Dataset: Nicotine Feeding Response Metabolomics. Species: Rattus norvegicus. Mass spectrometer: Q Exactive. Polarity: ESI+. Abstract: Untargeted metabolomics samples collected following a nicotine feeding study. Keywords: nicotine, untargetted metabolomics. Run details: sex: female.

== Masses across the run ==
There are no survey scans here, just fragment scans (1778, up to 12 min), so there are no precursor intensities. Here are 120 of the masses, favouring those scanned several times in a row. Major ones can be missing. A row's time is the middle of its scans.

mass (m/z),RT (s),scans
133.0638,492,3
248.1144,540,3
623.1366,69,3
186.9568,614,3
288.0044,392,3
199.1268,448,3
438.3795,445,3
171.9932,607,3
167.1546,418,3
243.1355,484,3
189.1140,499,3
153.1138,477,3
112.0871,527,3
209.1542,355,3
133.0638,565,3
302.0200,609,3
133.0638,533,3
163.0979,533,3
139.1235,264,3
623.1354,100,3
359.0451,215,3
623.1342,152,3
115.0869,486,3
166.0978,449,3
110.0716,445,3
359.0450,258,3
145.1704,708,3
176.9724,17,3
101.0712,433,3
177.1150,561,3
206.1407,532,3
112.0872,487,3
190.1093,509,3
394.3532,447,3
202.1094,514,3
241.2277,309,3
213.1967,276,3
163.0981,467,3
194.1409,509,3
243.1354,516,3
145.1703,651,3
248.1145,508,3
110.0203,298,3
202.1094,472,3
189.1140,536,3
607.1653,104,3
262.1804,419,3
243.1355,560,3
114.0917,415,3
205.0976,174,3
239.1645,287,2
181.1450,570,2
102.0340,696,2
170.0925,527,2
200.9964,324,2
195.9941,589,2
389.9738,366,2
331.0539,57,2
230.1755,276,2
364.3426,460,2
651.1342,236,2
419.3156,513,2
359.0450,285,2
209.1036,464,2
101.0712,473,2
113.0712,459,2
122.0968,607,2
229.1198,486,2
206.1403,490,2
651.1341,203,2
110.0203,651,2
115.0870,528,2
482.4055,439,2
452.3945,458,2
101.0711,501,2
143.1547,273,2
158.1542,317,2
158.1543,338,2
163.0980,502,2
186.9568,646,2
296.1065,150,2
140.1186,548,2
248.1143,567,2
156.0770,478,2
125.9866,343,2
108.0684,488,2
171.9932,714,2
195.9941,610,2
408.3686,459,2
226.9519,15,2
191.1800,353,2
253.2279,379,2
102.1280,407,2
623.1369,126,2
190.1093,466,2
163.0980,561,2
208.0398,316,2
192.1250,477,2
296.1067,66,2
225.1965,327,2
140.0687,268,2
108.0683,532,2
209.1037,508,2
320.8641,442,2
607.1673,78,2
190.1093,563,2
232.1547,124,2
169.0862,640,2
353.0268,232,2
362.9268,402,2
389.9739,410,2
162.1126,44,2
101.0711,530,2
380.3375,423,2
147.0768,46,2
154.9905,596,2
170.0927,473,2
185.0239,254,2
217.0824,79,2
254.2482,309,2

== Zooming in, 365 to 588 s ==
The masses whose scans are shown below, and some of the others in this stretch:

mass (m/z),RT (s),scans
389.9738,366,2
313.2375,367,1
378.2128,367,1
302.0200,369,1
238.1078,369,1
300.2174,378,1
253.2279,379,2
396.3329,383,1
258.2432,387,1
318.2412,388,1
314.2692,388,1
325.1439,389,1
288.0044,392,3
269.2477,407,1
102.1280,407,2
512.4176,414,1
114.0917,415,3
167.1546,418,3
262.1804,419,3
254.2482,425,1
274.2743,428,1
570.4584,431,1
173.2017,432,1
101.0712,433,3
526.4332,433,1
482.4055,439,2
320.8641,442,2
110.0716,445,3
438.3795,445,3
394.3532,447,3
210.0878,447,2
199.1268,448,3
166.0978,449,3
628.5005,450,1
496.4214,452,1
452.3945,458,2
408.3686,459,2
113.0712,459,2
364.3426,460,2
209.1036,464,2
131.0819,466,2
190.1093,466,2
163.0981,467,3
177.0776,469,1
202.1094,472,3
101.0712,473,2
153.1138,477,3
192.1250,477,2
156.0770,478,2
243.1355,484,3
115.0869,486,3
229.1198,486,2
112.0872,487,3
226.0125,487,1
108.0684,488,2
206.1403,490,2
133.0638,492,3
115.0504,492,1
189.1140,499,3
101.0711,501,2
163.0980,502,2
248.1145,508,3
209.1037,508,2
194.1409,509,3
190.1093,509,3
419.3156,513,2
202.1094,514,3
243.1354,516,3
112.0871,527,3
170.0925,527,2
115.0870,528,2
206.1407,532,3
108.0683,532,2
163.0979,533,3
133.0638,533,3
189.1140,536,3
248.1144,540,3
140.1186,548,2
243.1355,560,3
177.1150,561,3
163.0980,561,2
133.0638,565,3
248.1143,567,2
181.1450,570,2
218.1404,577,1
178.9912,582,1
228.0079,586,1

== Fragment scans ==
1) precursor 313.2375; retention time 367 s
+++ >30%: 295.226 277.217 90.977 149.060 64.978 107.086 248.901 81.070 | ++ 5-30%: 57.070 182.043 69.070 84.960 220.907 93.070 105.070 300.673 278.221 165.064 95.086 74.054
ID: Composition C18H33O4+; not identified further. (p = 0.94).
Annotated peaks: 295.226 C18H31O3+ loss of H2O; 277.217 C18H29O2+ loss of 2 H2O; 149.060 C9H9O2+; 107.086 C8H11+; 105.070 C8H9+; 95.086 C7H11+; 93.070 C7H9+; 81.070 C6H9+; 69.070 C5H9+; 57.070 C4H9+

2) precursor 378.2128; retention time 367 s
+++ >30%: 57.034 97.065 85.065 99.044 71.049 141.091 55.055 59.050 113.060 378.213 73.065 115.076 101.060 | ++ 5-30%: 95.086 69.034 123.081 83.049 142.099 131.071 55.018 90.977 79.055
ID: Composition C17H32NO8+; not identified further. (p = 0.91).
Chance of each structure for C17H28O8 [M+NH4]+: C(OCC(COCC1CO1)(COCC1CO1)COCC1CO1)C1CO1 (0.23); not listed (0.77)
Annotated peaks: 378.213 precursor; 141.091 C8H13O2+; 131.071 C6H11O3+; 123.081 C8H11O+; 115.076 C6H11O2+; 113.060 C6H9O2+; 101.060 C5H9O2+; 99.044 C5H7O2+; 97.065 C6H9O+; 95.086 C7H11+; 85.065 C5H9O+; 83.049 C5H7O+; 79.055 C6H7+; 73.065 C4H9O+; 71.049 C4H7O+; 69.034 C4H5O+; 59.050 C3H7O+; 57.034 C3H5O+; 55.055 C4H7+; 55.018 C3H3O+

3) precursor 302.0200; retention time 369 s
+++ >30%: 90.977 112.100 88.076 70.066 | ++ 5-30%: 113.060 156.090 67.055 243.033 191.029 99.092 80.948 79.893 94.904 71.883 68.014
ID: Small ions: 99.092 C5H11N2+, 88.076 C4H10NO+, 70.066 C4H8N+, 68.014 C3H2NO+, 67.055 C5H7+.

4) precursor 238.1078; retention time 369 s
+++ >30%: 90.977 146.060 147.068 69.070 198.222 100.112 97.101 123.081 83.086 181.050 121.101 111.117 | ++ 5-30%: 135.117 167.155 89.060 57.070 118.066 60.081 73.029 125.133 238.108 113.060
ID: Small ions: 135.117 C10H15+, 123.081 C8H11O+, 121.101 C9H13+, 118.066 C8H8N+, 111.117 C8H15+, 100.112 C6H14N+, 97.101 C7H13+, 89.060 C4H9O2+, 83.086 C6H11+, 73.029 C3H5O2+, 69.070 C5H9+, 60.081 C3H10N+, 57.070 C4H9+.

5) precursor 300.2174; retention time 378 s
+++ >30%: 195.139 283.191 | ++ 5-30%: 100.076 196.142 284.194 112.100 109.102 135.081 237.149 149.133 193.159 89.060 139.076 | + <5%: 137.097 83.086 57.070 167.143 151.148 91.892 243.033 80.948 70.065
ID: Composition C16H30NO4+; not identified further. (p = 1.00).
Annotated peaks: 283.191 C16H27O4+ loss of NH3; 237.149 C14H21O3+; 195.139 C12H19O2+; 193.159 C13H21O+; 167.143 C11H19O+; 151.148 C11H19+; 149.133 C11H17+; 139.076 C8H11O2+; 137.097 C9H13O+; 135.081 C9H11O+; 109.102 C8H13+; 83.086 C6H11+; 57.070 C4H9+

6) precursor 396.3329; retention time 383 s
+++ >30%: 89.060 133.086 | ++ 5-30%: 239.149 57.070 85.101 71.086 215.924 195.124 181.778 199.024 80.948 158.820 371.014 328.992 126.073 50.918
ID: Likely formula C20H42O6 ([M+NH4]+, ion C20H46NO6+). (p = 0.92). Class: Organooxygen compounds.
Chance of each structure for C20H42O6 [M+NH4]+: 2-[2-[2-[2-(2-decoxyethoxy)ethoxy]ethoxy]ethoxy]ethanol, CCCCCCCCCCOCCOCCOCCOCCOCCO (0.14); CCCCCCCCC(C)OCCOCCOCCOCCOCCO (0.13); CCCCCCC(C)CCOCCOCCOCCOCCOCCO (0.04); CCCCCCCC(CC)OCCOCCOCCOCCOCCO (0.03); not listed (0.66)
Annotated peaks: 239.149 C10H23O6+; 133.086 C6H13O3+; 89.060 C4H9O2+; 85.101 C6H13+; 71.086 C5H11+; 57.070 C4H9+

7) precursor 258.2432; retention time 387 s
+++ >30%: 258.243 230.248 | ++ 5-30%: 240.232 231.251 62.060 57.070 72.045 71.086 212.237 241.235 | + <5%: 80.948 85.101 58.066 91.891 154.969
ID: Likely formula C15H31NO2 ([M+H]+, ion C15H32NO2+). (p = 0.93). Class: Carboxylic acids and derivatives.
Chance of each structure for C15H31NO2 [M+H]+: CCCCCCCCCCCCN(C=O)CCO (in silico) (0.20); not listed (0.80)
Annotated peaks: 258.243 precursor; 240.232 C15H30NO+ loss of H2O; 230.248 C14H32NO+ loss of CO; 212.237 C14H30N+ loss of CH2O2; 72.045 C3H6NO+; 71.086 C5H11+; 62.060 C2H8NO+; 57.070 C4H9+

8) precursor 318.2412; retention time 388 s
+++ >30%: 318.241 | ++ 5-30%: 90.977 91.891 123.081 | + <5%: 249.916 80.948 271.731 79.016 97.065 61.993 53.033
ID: Composition C18H33NNaO2+; not identified further. Another ion of the same compound would help confirm this.

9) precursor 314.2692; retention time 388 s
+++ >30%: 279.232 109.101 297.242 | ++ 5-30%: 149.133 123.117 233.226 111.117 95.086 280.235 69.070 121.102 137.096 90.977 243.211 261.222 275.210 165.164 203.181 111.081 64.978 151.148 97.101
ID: Composition C18H36NO3+; not identified further. (p = 1.00).
Annotated peaks: 297.242 C18H33O3+ loss of NH3; 279.232 C18H31O2+ loss of H2O + NH3; 261.222 C18H29O+ loss of 2 H2O + NH3; 243.211 C18H27+; 233.226 C17H29+; 203.181 C15H23+; 165.164 C12H21+; 151.148 C11H19+; 149.133 C11H17+; 137.096 C9H13O+; 123.117 C9H15+; 121.102 C9H13+; 111.117 C8H15+; 111.081 C7H11O+; 109.101 C8H13+; 97.101 C7H13+; 95.086 C7H11+; 69.070 C5H9+

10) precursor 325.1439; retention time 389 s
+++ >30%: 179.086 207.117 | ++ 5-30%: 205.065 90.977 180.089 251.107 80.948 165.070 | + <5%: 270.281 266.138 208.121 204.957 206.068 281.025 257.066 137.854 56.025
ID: Likely formula C20H20O4 ([M+H]+, ion C20H21O4+). (p = 0.96).
Annotated peaks: 251.107 C17H15O2+ loss of C3H6O2; 207.117 C16H15+; 205.065 C15H9O+; 179.086 C14H11+; 165.070 C13H9+

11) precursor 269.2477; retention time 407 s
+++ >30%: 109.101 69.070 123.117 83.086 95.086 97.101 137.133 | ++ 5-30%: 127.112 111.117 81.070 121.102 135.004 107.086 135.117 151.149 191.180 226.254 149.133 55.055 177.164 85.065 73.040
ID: Likely formula C17H32O2 ([M+H]+, ion C17H33O2+). (p = 0.85).
Chance of each structure for C17H32O2 [M+H]+: CC(O)CC1C(C)(O)CCC2C(C)(C)CCCC21C (0.16); not listed (0.84)
Annotated peaks: 191.180 C14H23+; 151.149 C11H19+; 137.133 C10H17+; 135.117 C10H15+; 127.112 C8H15O+; 123.117 C9H15+; 121.102 C9H13+; 111.117 C8H15+; 109.101 C8H13+; 107.086 C8H11+; 97.101 C7H13+; 95.086 C7H11+; 85.065 C5H9O+; 83.086 C6H11+; 81.070 C6H9+; 69.070 C5H9+; 55.055 C4H7+

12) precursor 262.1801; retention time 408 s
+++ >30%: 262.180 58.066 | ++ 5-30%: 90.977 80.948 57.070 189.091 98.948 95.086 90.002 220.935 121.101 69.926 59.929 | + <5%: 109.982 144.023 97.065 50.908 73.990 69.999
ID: Composition C16H24NO2+; not identified further. This scan alone may not settle the call.

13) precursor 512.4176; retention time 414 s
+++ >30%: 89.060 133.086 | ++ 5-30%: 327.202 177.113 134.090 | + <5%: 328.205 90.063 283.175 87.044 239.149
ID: Likely formula C26H54O8 ([M+NH4]+, ion C26H58NO8+). (p = 0.96). Class: Organooxygen compounds.
Annotated peaks: 327.202 C14H31O8+; 177.113 C8H17O4+; 133.086 C6H13O3+; 89.060 C4H9O2+

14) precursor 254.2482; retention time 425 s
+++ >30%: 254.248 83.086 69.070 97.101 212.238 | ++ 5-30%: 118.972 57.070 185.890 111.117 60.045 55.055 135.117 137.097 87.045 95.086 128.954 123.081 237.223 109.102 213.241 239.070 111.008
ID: Composition C16H32NO+; not identified further. (p = 1.00).
Chance of each structure: N-[(Z)-tetradec-9-enyl]acetamide, CCCCC=CCCCCCCCCNC(C)=O as [M+H]+ (0.13); N-(3-hydroxytetradecan-2-yl)acetamide, CCCCCCCCCCCC(O)C(C)NC(C)=O as [M+H-H2O]+ (0.10); not listed (0.77)
Annotated peaks: 254.248 precursor; 237.223 C16H29O+ loss of NH3; 212.238 C14H30N+ loss of C2H2O; 137.097 C9H13O+; 135.117 C10H15+; 123.081 C8H11O+; 111.117 C8H15+; 109.102 C8H13+; 97.101 C7H13+; 95.086 C7H11+; 83.086 C6H11+; 69.070 C5H9+; 60.045 C2H6NO+; 57.070 C4H9+; 55.055 C4H7+

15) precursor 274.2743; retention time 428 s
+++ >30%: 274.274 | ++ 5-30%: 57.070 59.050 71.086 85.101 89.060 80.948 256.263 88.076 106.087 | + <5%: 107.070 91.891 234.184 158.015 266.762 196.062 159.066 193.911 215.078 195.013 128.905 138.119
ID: Composition C16H36NO2+; not identified further. (p = 1.00).
Annotated peaks: 274.274 precursor; 256.263 C16H34NO+ loss of H2O; 106.087 C4H12NO2+; 88.076 C4H10NO+; 85.101 C6H13+; 71.086 C5H11+; 59.050 C3H7O+; 57.070 C4H9+

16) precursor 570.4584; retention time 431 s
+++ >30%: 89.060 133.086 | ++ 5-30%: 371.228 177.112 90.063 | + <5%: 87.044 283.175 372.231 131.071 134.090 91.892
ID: Likely formula C29H60O9 ([M+NH4]+, ion C29H64NO9+). (p = 0.96). Class: Organooxygen compounds.
Chance of each structure for C29H60O9 [M+NH4]+: CCCCCCCCCCCC(C)OCCOCCOCCOCCOCCOCCOCCOCCO (0.26); CCCCCCCCCCCCCOCCOCCOCCOCCOCCOCCOCCOCCO (0.14); CCCCCCCCCCC(CC)OCCOCCOCCOCCOCCOCCOCCOCCO (in silico) (0.04); CCCCCCC(CCCCCC)OCCOCCOCCOCCOCCOCCOCCOCCO (in silico) (0.03); not listed (0.53)
Annotated peaks: 371.228 C16H35O9+; 177.112 C8H17O4+; 133.086 C6H13O3+; 89.060 C4H9O2+; 87.044 C4H7O2+

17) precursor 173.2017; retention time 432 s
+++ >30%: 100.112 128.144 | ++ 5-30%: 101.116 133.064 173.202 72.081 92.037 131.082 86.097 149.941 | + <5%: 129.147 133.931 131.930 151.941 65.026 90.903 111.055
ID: Likely formula C10H24N2 ([M+H]+, ion C10H25N2+). (p = 0.99). Class: Organonitrogen compounds.
Annotated peaks: 173.202 precursor; 128.144 C8H18N+ loss of C2H7N; 100.112 C6H14N+ loss of C4H11N; 86.097 C5H12N+ loss of C5H13N; 72.081 C4H10N+

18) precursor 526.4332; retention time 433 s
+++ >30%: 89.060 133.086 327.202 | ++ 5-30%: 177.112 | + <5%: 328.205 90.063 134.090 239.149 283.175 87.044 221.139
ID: Likely formula C27H56O8 ([M+NH4]+, ion C27H60NO8+). (p = 0.99). Class: Organooxygen compounds.
Chance of each structure for C27H56O8 [M+NH4]+: CCCCCCCCCCCCCOCCOCCOCCOCCOCCOCCOCCO (0.19); CCCCCCCCCCCC(C)OCCOCCOCCOCCOCCOCCOCCO (in silico) (0.10); not listed (0.71)
Annotated peaks: 327.202 C14H31O8+

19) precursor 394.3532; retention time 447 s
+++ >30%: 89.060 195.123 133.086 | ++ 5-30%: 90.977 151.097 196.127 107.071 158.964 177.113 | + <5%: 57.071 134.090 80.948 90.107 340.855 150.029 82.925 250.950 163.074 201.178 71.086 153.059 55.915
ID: Likely formula C21H44O5 ([M+NH4]+, ion C21H48NO5+). (p = 0.97). Class: Organooxygen compounds.
Chance of each structure for C21H44O5 [M+NH4]+: 2-[2-[2-(2-tridecoxyethoxy)ethoxy]ethoxy]ethanol, CCCCCCCCCCCCCOCCOCCOCCOCCO (0.13); 2-[2-[2-(2-tridecan-7-yloxyethoxy)ethoxy]ethoxy]ethanol, CCCCCCC(CCCCCC)OCCOCCOCCOCCO (0.06); CCCCCCCCCCCC(C)OCCOCCOCCOCCO (in silico) (0.04); not listed (0.77)
Annotated peaks: 195.123 C8H19O5+; 151.097 C6H15O4+; 107.071 C4H11O3+; 57.071 C4H9+

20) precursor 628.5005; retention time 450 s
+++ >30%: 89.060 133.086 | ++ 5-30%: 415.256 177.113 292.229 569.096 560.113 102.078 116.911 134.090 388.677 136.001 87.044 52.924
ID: Tentatively CCCCCCCCCCCCCCOCCOCCOCCOCCOCCOCCOCCOCCOCCO or a related isomer (C32H66O10, [M+NH4]+). (p = 0.64). Class: Organooxygen compounds.
Annotated peaks: 415.256 C18H39O10+; 292.229 C18H30NO2+; 177.113 C8H17O4+; 133.086 C6H13O3+; 89.060 C4H9O2+; 87.044 C4H7O2+

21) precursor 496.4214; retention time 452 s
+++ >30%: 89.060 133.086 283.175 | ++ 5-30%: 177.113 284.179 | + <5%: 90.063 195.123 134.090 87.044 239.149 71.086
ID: Likely formula C26H54O7 ([M+NH4]+, ion C26H58NO7+). (p = 0.92). Class: Organooxygen compounds.
Annotated peaks: 283.175 C12H27O7+

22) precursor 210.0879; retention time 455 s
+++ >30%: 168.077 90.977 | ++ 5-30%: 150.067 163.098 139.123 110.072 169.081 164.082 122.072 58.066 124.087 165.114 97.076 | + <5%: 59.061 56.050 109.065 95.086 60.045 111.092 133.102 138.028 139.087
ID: Composition C9H12N3O3+; not identified further. (p = 0.97).
Annotated peaks: 168.077 C7H10N3O2+ loss of C2H2O; 164.082 C8H10N3O+ loss of CH2O2; 150.067 C7H8N3O+ loss of C2H4O2; 124.087 C6H10N3+ loss of C3H2O3; 122.072 C6H8N3+ loss of C3H4O3; 111.092 C6H11N2+ loss of C3HNO3; 110.072 C5H8N3+; 109.065 C7H9O+; 97.076 C5H9N2+; 95.086 C7H11+; 60.045 C2H6NO+; 59.061 C2H7N2+; 58.066 C3H8N+; 56.050 C3H6N+

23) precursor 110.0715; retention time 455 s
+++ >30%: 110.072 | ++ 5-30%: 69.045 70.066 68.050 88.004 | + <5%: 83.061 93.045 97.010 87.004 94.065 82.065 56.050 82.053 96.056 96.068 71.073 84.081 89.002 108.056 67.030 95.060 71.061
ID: Composition C5H8N3+; not identified further. (p = 1.00).
Annotated peaks: 110.072 precursor; 96.056 C4H6N3+ loss of CH2; 93.045 C5H5N2+ loss of NH3; 83.061 C4H7N2+ loss of HCN; 70.066 C4H8N+ loss of CN2; 69.045 C3H5N2+ loss of C2H3N; 68.050 C4H6N+ loss of CH2N2; 56.050 C3H6N+ loss of C2H2N2

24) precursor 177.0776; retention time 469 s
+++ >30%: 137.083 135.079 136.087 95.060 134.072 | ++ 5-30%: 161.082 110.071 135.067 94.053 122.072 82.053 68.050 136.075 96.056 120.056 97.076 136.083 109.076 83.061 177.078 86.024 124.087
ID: Ion formula probably C8H9N4O+. (p = 0.85).
Annotated peaks: 177.078 precursor; 136.075 C6H8N4+•; 135.079 C7H9N3+•; 135.067 C6H7N4+ loss of C2H2O; 134.072 C7H8N3+ loss of HNCO; 122.072 C6H8N3+ loss of C2HNO; 120.056 C6H6N3+ loss of C2H3NO; 110.071 C5H8N3+ loss of C3HNO; 109.076 C6H9N2+ loss of C2N2O; 96.056 C4H6N3+ loss of C4H3NO; 95.060 C5H7N2+ loss of C3H2N2O; 94.053 C5H6N2+•; 83.061 C4H7N2+ loss of C4H2N2O; 68.050 C4H6N+

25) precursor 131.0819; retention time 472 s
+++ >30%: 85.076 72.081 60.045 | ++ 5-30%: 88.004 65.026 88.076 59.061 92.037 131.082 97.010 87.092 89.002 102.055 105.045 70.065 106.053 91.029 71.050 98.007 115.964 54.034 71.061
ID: Likely formula C5H10N2O2 ([M+H]+, ion C5H11N2O2+). (p = 0.90).
Annotated peaks: 131.082 precursor; 102.055 C4H8NO2+ loss of CH3N; 88.076 C4H10NO+ loss of HNCO; 87.092 C4H11N2+ loss of CO2; 85.076 C4H9N2+ loss of CH2O2; 72.081 C4H10N+ loss of CHNO2; 71.061 C3H7N2+ loss of C2H4O2; 71.050 C4H7O+ loss of CH4N2O; 70.065 C4H8N+ loss of CH3NO2; 65.026 C4H3N+•; 60.045 C2H6NO+ loss of C3H5NO; 59.061 C2H7N2+ loss of C3H4O2; 54.034 C3H4N+ loss of C2H7NO2

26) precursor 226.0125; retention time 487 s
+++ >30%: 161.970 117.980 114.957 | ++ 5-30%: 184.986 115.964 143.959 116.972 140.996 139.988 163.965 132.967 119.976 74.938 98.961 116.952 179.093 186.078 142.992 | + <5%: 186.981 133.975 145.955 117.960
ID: Reads as inorganic or metal-containing ion. (p = 0.80)

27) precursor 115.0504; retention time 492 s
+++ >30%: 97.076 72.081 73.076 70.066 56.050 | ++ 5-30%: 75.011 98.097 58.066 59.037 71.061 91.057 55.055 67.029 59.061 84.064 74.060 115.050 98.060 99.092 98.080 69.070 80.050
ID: Ion formula probably C4H7N2O2+. This spectrum alone may not be enough to confirm it. Some main peaks are unassigned, so the spectrum may be mixed.

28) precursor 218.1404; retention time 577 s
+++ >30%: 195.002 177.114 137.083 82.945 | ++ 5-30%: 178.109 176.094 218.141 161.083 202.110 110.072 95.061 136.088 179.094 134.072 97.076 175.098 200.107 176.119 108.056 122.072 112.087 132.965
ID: Ion formula probably C11H16N5+. Another ion of the same compound would help confirm this. (p = 0.89).
Annotated peaks: 218.141 precursor; 202.110 C10H12N5+ loss of CH4; 200.107 C11H12N4+•; 178.109 C8H12N5+ loss of C3H4; 176.119 C10H14N3+ loss of CH2N2; 176.094 C8H10N5+ loss of C3H6; 175.098 C9H11N4+ loss of C2H5N; 161.083 C8H9N4+ loss of C3H7N; 137.083 C6H9N4+ loss of C5H7N; 136.088 C7H10N3+ loss of C4H6N2; 134.072 C7H8N3+ loss of C4H8N2; 122.072 C6H8N3+ loss of C5H8N2; 112.087 C5H10N3+; 110.072 C5H8N3+; 108.056 C5H6N3+; 97.076 C5H9N2+; 95.061 C5H7N2+

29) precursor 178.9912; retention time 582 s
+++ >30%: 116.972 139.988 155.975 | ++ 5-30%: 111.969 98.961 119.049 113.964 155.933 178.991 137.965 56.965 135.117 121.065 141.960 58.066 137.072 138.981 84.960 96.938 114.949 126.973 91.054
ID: Reads as inorganic or metal-containing ion. (p = 0.80)

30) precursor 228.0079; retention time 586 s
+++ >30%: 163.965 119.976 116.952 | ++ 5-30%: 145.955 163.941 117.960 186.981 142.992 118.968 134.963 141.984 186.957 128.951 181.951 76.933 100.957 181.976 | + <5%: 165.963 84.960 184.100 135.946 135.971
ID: Reads as inorganic or metal-containing ion. (p = 0.80)

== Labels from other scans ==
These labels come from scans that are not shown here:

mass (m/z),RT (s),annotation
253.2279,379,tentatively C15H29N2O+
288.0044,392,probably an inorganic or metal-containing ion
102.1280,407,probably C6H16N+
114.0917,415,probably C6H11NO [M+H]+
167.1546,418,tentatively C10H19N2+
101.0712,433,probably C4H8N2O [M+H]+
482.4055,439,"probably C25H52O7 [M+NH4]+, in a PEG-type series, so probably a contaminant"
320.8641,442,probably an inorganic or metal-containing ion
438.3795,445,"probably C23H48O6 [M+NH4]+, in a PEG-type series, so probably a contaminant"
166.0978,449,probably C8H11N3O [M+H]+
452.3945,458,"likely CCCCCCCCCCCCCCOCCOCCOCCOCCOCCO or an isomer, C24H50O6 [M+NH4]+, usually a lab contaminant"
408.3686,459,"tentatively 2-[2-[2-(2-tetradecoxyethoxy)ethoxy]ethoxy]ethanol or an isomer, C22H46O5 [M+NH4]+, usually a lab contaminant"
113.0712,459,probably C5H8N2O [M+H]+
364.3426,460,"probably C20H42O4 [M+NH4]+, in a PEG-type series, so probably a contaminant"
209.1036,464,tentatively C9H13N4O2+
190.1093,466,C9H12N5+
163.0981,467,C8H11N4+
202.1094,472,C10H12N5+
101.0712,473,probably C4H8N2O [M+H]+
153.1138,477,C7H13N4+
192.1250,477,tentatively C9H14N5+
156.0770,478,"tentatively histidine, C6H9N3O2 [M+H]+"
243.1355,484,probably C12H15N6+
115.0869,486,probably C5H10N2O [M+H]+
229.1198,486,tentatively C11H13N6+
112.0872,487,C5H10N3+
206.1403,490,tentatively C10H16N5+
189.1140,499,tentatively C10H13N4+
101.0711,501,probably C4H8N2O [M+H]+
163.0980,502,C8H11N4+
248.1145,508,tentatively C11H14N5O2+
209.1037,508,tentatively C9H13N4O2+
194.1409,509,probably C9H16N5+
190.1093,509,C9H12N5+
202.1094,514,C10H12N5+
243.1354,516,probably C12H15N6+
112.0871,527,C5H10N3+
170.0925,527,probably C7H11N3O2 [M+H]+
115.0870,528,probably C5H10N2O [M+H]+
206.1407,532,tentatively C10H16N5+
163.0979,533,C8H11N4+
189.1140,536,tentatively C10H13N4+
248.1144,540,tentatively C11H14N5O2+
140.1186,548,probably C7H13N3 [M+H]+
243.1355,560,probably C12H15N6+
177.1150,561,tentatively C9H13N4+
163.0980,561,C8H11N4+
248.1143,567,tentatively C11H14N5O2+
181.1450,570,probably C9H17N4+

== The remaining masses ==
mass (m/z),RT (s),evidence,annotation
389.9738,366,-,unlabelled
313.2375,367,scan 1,C18H33O4+
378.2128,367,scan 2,C17H32NO8+
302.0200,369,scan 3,unlabelled
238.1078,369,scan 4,unlabelled
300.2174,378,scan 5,C16H30NO4+
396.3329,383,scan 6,probably C20H42O6 [M+NH4]+
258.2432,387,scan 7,probably C15H31NO2 [M+H]+
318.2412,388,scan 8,probably C18H33NNaO2+
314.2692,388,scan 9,C18H36NO3+
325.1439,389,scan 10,probably C20H20O4 [M+H]+
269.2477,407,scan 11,probably C17H32O2 [M+H]+
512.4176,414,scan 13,"probably C26H54O8 [M+NH4]+, in a PEG-type series, so probably a contaminant"
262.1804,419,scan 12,probably C16H24NO2+
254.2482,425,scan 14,C16H32NO+
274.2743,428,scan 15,C16H36NO2+
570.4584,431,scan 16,"probably C29H60O9 [M+NH4]+, in a PEG-type series, so probably a contaminant"
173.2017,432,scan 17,probably C10H24N2 [M+H]+
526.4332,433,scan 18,"probably C27H56O8 [M+NH4]+, in a PEG-type series, so probably a contaminant"
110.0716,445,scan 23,C5H8N3+
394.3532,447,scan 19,"probably C21H44O5 [M+NH4]+, in a PEG-type series, so probably a contaminant"
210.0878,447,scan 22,C9H12N3O3+
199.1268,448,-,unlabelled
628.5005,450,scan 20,"tentatively CCCCCCCCCCCCCCOCCOCCOCCOCCOCCOCCOCCOCCOCCO or an isomer, C32H66O10 [M+NH4]+, usually a lab contaminant"
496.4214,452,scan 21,"probably C26H54O7 [M+NH4]+, in a PEG-type series, so probably a contaminant"
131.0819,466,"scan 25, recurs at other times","probably C5H10N2O2 [M+H]+ (perhaps background, or a peak's tail)"
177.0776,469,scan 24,tentatively C8H9N4O+
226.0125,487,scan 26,probably an inorganic or metal-containing ion
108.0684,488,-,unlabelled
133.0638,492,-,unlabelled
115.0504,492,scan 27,tentatively C4H7N2O2+ (the spectrum may be mixed)
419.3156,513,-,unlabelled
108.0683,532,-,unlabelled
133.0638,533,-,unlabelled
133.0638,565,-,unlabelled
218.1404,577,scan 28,tentatively C11H16N5+
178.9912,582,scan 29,probably an inorganic or metal-containing ion
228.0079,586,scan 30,probably an inorganic or metal-containing ion